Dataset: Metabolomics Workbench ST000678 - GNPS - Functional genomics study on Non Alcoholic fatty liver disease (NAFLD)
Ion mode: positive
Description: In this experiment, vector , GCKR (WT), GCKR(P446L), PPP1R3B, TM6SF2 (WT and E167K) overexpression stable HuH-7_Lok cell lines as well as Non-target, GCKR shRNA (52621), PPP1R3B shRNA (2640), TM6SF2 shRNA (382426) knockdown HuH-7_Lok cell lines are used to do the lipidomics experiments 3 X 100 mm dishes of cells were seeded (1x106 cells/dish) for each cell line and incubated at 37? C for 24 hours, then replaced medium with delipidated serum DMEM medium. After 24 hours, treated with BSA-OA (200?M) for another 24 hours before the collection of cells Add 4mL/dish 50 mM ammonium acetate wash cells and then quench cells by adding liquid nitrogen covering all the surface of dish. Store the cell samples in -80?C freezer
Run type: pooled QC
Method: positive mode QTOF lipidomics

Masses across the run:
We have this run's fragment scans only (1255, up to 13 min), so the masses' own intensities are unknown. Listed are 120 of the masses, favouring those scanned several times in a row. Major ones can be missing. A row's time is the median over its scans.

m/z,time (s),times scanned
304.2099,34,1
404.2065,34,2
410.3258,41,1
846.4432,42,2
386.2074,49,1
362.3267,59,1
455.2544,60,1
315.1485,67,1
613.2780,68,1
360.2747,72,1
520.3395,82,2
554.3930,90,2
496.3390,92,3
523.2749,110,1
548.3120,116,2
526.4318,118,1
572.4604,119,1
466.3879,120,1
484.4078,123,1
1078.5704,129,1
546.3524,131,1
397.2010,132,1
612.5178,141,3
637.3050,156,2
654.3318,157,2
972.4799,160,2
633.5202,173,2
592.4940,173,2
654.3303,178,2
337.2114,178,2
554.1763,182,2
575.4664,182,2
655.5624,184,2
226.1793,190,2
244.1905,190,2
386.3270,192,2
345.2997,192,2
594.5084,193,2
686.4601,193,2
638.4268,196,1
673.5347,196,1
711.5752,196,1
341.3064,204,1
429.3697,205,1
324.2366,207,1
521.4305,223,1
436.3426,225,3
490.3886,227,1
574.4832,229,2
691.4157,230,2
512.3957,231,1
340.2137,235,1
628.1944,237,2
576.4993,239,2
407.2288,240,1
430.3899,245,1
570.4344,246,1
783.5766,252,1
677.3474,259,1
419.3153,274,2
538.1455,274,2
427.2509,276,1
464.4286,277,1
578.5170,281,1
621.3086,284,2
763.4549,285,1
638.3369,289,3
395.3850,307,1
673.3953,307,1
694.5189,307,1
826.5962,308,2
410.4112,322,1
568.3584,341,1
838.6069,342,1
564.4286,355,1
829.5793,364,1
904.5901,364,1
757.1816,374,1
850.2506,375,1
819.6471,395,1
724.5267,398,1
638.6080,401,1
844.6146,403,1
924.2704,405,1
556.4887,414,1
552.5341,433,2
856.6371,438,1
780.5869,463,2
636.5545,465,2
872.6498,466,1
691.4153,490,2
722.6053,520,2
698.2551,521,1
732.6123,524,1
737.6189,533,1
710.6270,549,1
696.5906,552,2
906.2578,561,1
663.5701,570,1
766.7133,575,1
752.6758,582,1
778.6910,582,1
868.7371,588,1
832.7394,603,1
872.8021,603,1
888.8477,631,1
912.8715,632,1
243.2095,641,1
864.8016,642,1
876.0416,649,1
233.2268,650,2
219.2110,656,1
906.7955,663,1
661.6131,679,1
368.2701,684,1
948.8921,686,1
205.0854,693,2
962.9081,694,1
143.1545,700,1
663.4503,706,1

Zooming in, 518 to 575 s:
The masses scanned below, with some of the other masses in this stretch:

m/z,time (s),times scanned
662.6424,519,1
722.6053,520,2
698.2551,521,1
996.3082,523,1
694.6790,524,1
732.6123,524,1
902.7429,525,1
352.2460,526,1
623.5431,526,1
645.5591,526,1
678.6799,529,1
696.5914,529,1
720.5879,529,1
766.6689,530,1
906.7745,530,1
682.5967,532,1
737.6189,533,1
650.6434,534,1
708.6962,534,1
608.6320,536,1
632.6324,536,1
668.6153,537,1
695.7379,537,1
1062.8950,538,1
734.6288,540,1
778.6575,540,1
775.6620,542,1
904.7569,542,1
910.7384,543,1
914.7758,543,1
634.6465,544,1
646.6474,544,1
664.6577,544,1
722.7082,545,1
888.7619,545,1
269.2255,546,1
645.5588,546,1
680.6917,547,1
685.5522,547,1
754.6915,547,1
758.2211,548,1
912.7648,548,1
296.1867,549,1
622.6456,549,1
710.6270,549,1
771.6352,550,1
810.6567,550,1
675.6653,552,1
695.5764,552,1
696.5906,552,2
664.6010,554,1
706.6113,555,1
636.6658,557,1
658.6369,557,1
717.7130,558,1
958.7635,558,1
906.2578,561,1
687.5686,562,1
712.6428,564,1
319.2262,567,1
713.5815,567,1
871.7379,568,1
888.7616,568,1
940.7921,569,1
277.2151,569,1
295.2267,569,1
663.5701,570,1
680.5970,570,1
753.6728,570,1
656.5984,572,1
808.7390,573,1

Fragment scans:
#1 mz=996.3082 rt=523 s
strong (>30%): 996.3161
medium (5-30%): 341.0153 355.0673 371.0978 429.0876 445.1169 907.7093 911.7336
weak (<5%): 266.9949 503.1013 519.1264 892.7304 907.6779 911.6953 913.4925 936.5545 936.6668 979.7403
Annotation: Likely siloxane background ion. Estimated probability 0.95.

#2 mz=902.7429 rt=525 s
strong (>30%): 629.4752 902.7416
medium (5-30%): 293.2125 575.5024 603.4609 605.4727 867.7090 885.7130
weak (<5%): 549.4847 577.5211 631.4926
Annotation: Ion formula probably C55H100NO8+.
Assigned peaks:
293.2125 C18H29O3+
575.5024 C37H67O4+
603.4609 C37H63O6+
629.4752 C39H65O6+
631.4926 C39H67O6+
867.7090 C55H95O7+ (H2O + NH3 lost)
885.7130 C55H97O8+ (NH3 lost)
902.7416 C55H100NO8+ (precursor)

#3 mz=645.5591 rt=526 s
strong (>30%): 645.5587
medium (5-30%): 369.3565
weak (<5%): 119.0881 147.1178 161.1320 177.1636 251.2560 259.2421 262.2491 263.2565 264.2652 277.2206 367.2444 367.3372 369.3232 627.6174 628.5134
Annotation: Ion formula probably C45H73O2+.

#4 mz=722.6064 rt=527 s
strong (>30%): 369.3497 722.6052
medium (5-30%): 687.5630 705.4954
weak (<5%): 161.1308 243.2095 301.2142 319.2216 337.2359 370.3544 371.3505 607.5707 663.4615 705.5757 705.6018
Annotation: Likely the lipid CE 20:4;O2 (C47H76O4, [M+NH4]+). Estimated probability 0.87.
Assigned peaks:
369.3497 C27H45+
722.6052 C47H80NO4+ (precursor)

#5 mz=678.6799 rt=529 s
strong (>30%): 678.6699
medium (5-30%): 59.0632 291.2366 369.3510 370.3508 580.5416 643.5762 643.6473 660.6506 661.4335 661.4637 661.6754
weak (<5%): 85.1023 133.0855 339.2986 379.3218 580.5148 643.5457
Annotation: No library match. No confident formula.

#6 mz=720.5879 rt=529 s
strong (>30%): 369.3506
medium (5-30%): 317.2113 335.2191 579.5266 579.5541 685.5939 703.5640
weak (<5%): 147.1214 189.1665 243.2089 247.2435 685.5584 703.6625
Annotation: Ion formula probably C45H79NNaO4+. This ion alone may not settle the call. Estimated probability 0.89.
Assigned peaks:
317.2113 C20H29O3+
335.2191 C18H32NaO4+
703.5640 C45H76NaO4+ (NH3 lost)

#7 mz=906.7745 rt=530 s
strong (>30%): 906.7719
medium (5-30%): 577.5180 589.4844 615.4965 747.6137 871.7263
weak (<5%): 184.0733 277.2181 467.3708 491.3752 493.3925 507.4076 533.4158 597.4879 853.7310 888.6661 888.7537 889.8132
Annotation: Ion formula C55H104NO8+; adduct and structure open.

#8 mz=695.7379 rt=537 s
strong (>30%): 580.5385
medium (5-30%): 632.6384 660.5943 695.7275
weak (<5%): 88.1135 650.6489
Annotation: Likely inorganic or metal-containing ion. Estimated probability 0.80.

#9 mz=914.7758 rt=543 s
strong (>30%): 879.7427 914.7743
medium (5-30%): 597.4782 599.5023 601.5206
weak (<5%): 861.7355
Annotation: Ion formula probably C57H104NO7+.
Assigned peaks:
597.4782 C38H63NO4+•
599.5023 C39H67O4+
601.5206 C39H69O4+
879.7427 C57H99O6+ (H2O + NH3 lost)
914.7743 C57H104NO7+ (precursor)

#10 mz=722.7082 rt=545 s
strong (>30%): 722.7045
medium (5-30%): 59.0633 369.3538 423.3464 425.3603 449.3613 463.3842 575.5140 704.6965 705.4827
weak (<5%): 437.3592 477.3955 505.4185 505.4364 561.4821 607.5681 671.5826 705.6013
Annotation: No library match. No confident formula. Losses from the precursor: H2O to 704.6965.

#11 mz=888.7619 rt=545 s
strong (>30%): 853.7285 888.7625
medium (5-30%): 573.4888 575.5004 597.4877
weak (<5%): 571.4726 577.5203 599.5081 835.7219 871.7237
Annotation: Ion C55H102NO7+, likely [M+NH4]+ of C55H98O7; structure open. Estimated probability 0.99.
Assigned peaks:
573.4888 C37H65O4+
575.5004 C37H67O4+
853.7285 C55H97O6+ (H2O + NH3 lost)
888.7625 C55H102NO7+ (precursor)

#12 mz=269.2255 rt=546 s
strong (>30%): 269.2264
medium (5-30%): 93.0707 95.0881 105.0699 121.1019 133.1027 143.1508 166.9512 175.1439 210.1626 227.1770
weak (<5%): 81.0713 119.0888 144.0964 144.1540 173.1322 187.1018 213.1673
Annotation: Ion formula probably C20H29+.

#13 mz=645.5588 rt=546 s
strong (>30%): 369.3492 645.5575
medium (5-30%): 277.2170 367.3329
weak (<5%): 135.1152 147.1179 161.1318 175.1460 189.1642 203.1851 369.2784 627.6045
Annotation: A weak lead: CE 18:4, C45H72O2, [M+H]+. Estimated probability 0.60.
Assigned peaks:
161.1318 C12H17+
277.2170 C18H29O2+
369.3492 C27H45+
645.5575 C45H73O2+ (precursor)

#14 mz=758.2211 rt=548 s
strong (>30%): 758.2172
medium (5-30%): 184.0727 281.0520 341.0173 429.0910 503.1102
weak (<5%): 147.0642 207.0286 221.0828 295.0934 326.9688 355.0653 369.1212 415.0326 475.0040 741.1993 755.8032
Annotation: Likely siloxane background ion. Estimated probability 0.95.

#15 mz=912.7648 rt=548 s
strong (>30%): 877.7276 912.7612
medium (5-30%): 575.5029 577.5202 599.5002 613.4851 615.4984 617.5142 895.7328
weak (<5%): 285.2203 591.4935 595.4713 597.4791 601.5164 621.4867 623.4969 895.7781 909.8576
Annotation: Ion formula probably C57H102NO7+.
Assigned peaks:
575.5029 C37H67O4+
577.5202 C37H69O4+
595.4713 C39H63O4+
599.5002 C39H67O4+
601.5164 C39H69O4+
613.4851 C39H65O5+
615.4984 C39H67O5+
617.5142 C39H69O5+
877.7276 C57H97O6+ (H2O + NH3 lost)
895.7328 C57H99O7+ (NH3 lost)
912.7612 C57H102NO7+ (precursor)

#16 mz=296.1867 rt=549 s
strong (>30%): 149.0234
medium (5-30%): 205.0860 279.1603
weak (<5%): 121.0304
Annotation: Tentatively Dibutyl phthalate, CCCCOC(=O)c1ccccc1C(=O)OCCCC or a related isomer (C16H22O4, [M+NH4]+). This scan alone may not settle the call. Estimated probability 0.64.
Assigned peaks:
149.0234 C8H5O3+
279.1603 C16H23O4+ (NH3 lost)

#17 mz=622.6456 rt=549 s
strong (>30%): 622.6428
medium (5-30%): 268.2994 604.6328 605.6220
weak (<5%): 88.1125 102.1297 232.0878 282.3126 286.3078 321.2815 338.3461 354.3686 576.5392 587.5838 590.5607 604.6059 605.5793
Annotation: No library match. No confident formula. Losses from the precursor: NH3 to 605.6220, H2O to 604.6328. Fragments with one fitting formula: 88.1125 C5H14N+.

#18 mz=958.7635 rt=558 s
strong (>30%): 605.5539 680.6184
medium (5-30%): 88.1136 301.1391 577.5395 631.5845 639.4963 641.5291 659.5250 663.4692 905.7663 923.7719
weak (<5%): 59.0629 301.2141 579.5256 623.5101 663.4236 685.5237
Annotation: Ion formula probably C56H105NNaO9+. This ion alone may not settle the call. Estimated probability 0.73.
Assigned peaks:
301.1391 C16H22NaO4+
605.5539 C39H73O4+
631.5845 C38H79O6+
639.4963 C39H68NaO5+
641.5291 C36H74NaO7+

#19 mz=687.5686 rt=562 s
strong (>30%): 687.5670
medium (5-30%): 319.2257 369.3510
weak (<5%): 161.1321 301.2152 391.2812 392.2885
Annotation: A weak lead: CE 18:2;O, C45H76O3, [M+Na]+. This ion alone may not settle the call. Estimated probability 0.65.

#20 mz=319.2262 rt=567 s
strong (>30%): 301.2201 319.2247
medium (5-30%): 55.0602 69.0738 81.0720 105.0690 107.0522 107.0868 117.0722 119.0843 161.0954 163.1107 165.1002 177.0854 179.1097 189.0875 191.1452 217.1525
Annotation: Ion formula C20H31O3+; adduct and structure open.

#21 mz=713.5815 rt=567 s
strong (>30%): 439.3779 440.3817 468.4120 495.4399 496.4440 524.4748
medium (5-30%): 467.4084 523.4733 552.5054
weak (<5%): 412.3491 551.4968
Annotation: Ion formula probably C47H78NaO3+. This ion alone may not settle the call. Some main peaks are unassigned, so the spectrum may be mixed.

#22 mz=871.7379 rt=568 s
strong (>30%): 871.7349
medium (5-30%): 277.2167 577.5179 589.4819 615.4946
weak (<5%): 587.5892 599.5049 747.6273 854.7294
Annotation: Ion formula probably C55H99O7+.
Assigned peaks:
277.2167 C18H29O2+
577.5179 C37H69O4+
589.4819 C37H65O5+
615.4946 C39H67O5+
871.7349 C55H99O7+ (precursor)

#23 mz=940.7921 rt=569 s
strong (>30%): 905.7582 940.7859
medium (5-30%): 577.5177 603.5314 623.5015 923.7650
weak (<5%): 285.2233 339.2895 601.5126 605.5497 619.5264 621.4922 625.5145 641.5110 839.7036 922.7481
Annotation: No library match. No confident formula. Losses from the precursor: NH3 to 923.7650, H2O + NH3 to 905.7582.

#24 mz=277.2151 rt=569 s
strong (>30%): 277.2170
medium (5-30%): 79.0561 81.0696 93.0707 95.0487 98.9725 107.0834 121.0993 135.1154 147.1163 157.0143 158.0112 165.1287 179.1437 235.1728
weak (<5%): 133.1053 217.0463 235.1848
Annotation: Ion formula C18H29O2+; adduct and structure open.

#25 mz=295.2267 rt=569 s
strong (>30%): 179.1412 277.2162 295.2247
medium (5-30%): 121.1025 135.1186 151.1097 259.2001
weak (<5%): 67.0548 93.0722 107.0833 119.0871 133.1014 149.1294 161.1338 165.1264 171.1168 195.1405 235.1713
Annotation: Ion C18H31O3+, likely [M+H]+ of C18H30O3; structure open. This scan alone may not settle the call. Estimated probability 0.87.
Assigned peaks:
67.0548 C5H7+
277.2162 C18H29O2+ (H2O lost)
295.2247 C18H31O3+ (precursor)

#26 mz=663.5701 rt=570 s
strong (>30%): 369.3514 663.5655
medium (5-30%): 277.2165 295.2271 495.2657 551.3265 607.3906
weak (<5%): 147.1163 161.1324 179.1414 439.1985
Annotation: Ion C45H75O3+, likely [M+H]+ of C45H74O3; structure open. Estimated probability 0.98.
Assigned peaks:
277.2165 C18H29O2+
295.2271 C18H31O3+
369.3514 C27H45+
663.5655 C45H75O3+ (precursor)
Chance of each structure for C45H74O3 [M+H]+:
CCCCCc1oc(CCCCCCC(=O)OC2CCC3(C)C(=CCC4C3CCC3(C)C(C(C)CCCC(C)C)CCC43)C2)c(C)c1C, p=0.14
something else, p=0.86

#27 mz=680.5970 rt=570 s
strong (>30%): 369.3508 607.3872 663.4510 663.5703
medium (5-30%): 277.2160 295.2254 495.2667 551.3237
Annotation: Elutes with scan 26, and the two masses fit one molecule, C45H74O3, as [M+H]+ there and [M+NH4]+ here. That would make the ion C45H78NO3+.

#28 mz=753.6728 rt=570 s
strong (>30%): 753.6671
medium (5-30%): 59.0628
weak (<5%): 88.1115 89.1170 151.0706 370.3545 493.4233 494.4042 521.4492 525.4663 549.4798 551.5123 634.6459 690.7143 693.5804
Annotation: Ion formula probably C45H89N2O6+. This ion alone may not settle the call.

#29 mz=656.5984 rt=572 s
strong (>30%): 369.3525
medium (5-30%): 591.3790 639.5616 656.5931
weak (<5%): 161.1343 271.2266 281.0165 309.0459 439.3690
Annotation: Ion C43H78NO3+, likely [M+NH4]+ of C43H74O3; structure open. Estimated probability 0.76.
Assigned peaks:
271.2266 C16H31O3+
369.3525 C27H45+
656.5931 C43H78NO3+ (precursor)

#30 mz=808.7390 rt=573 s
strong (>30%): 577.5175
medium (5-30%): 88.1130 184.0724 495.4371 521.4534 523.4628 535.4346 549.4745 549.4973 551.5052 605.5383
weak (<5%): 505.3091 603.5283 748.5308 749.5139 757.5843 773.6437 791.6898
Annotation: Ion C50H98NO6+, likely [M+NH4]+ of C50H94O6; structure open. Estimated probability 0.88.
Assigned peaks:
521.4534 C33H61O4+
549.4745 C34H63NO4+•
551.5052 C35H67O4+
577.5175 C37H69O4+

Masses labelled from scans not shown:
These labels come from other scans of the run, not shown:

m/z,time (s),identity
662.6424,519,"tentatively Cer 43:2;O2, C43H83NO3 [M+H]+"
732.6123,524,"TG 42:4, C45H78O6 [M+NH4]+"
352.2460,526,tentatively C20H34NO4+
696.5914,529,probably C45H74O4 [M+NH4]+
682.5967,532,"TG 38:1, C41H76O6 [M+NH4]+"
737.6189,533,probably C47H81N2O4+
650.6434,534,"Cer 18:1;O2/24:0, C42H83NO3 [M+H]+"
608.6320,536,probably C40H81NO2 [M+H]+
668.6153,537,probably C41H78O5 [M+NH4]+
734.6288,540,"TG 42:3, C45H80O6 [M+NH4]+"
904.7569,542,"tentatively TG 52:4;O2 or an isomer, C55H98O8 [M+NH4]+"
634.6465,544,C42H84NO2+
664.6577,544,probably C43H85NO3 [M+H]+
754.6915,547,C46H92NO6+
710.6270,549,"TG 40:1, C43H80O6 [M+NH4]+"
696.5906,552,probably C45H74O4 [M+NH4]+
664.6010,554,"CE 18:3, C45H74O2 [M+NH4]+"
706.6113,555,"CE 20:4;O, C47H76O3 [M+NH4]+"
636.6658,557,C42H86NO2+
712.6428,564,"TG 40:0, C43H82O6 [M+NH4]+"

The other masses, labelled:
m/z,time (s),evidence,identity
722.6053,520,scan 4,"likely CE 20:4;O2, C47H76O4 [M+NH4]+"
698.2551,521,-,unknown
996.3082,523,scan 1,probably a siloxane background ion
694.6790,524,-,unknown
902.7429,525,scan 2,tentatively C55H100NO8+
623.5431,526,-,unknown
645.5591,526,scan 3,tentatively C45H73O2+
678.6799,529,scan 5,unknown
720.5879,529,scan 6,tentatively C45H79NNaO4+
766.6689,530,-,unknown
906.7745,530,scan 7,probably C55H104NO8+
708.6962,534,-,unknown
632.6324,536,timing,probably [M+H-H2O]+ of the molecule that gives 650.6434 (Cer 18:1;O2/24:0)
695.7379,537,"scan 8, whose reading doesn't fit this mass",unknown
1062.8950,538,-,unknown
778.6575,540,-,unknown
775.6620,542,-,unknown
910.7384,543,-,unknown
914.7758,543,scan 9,tentatively C57H104NO7+
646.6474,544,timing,probably [M+H-H2O]+ of the molecule that gives 664.6577 (C43H85NO3)
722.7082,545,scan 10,unknown
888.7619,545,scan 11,probably C55H98O7 [M+NH4]+
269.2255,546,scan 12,tentatively C20H29+
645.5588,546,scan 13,"tentatively CE 18:4, C45H72O2 [M+H]+"
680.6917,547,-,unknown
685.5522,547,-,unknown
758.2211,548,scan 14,probably a siloxane background ion
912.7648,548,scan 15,tentatively C57H102NO7+
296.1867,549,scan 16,"tentatively Dibutyl phthalate or an isomer, C16H22O4 [M+NH4]+, usually a lab contaminant"
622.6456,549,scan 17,unknown
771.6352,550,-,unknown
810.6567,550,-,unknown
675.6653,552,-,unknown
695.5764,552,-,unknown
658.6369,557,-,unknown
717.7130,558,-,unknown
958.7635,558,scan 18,tentatively C56H105NNaO9+
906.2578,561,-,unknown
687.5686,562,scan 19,"tentatively CE 18:2;O, C45H76O3 [M+Na]+"
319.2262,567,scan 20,probably C20H31O3+
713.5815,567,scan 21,tentatively C47H78NaO3+ (the spectrum may be mixed)
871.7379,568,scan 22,tentatively C55H99O7+
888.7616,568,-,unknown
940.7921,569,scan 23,unknown
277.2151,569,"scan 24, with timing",probably [M+H-H2O]+ of the molecule that gives 295.2267 (C18H30O3)
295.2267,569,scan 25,probably C18H30O3 [M+H]+
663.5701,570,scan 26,probably C45H74O3 [M+H]+
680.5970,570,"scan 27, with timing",probably [M+NH4]+ of the molecule that gives 663.5701 (C45H74O3)
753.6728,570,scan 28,tentatively C45H89N2O6+
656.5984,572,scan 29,probably C43H74O3 [M+NH4]+
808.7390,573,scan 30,probably C50H94O6 [M+NH4]+

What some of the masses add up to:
- At 534 s, 2 masses probably come from one molecule, Cer 18:1;O2/24:0 (C42H83NO3): 650.6434 [M+H]+ and 632.6324 [M+H-H2O]+.
- At 544 s, 2 masses probably come from one molecule, C43H85NO3: 664.6577 [M+H]+ and 646.6474 [M+H-H2O]+.
- At 569 s, 2 masses probably come from one molecule, C18H30O3: 295.2267 [M+H]+ and 277.2151 [M+H-H2O]+.
- At 570 s, 2 masses probably come from one molecule, C45H74O3: 663.5701 [M+H]+ and 680.5970 [M+NH4]+.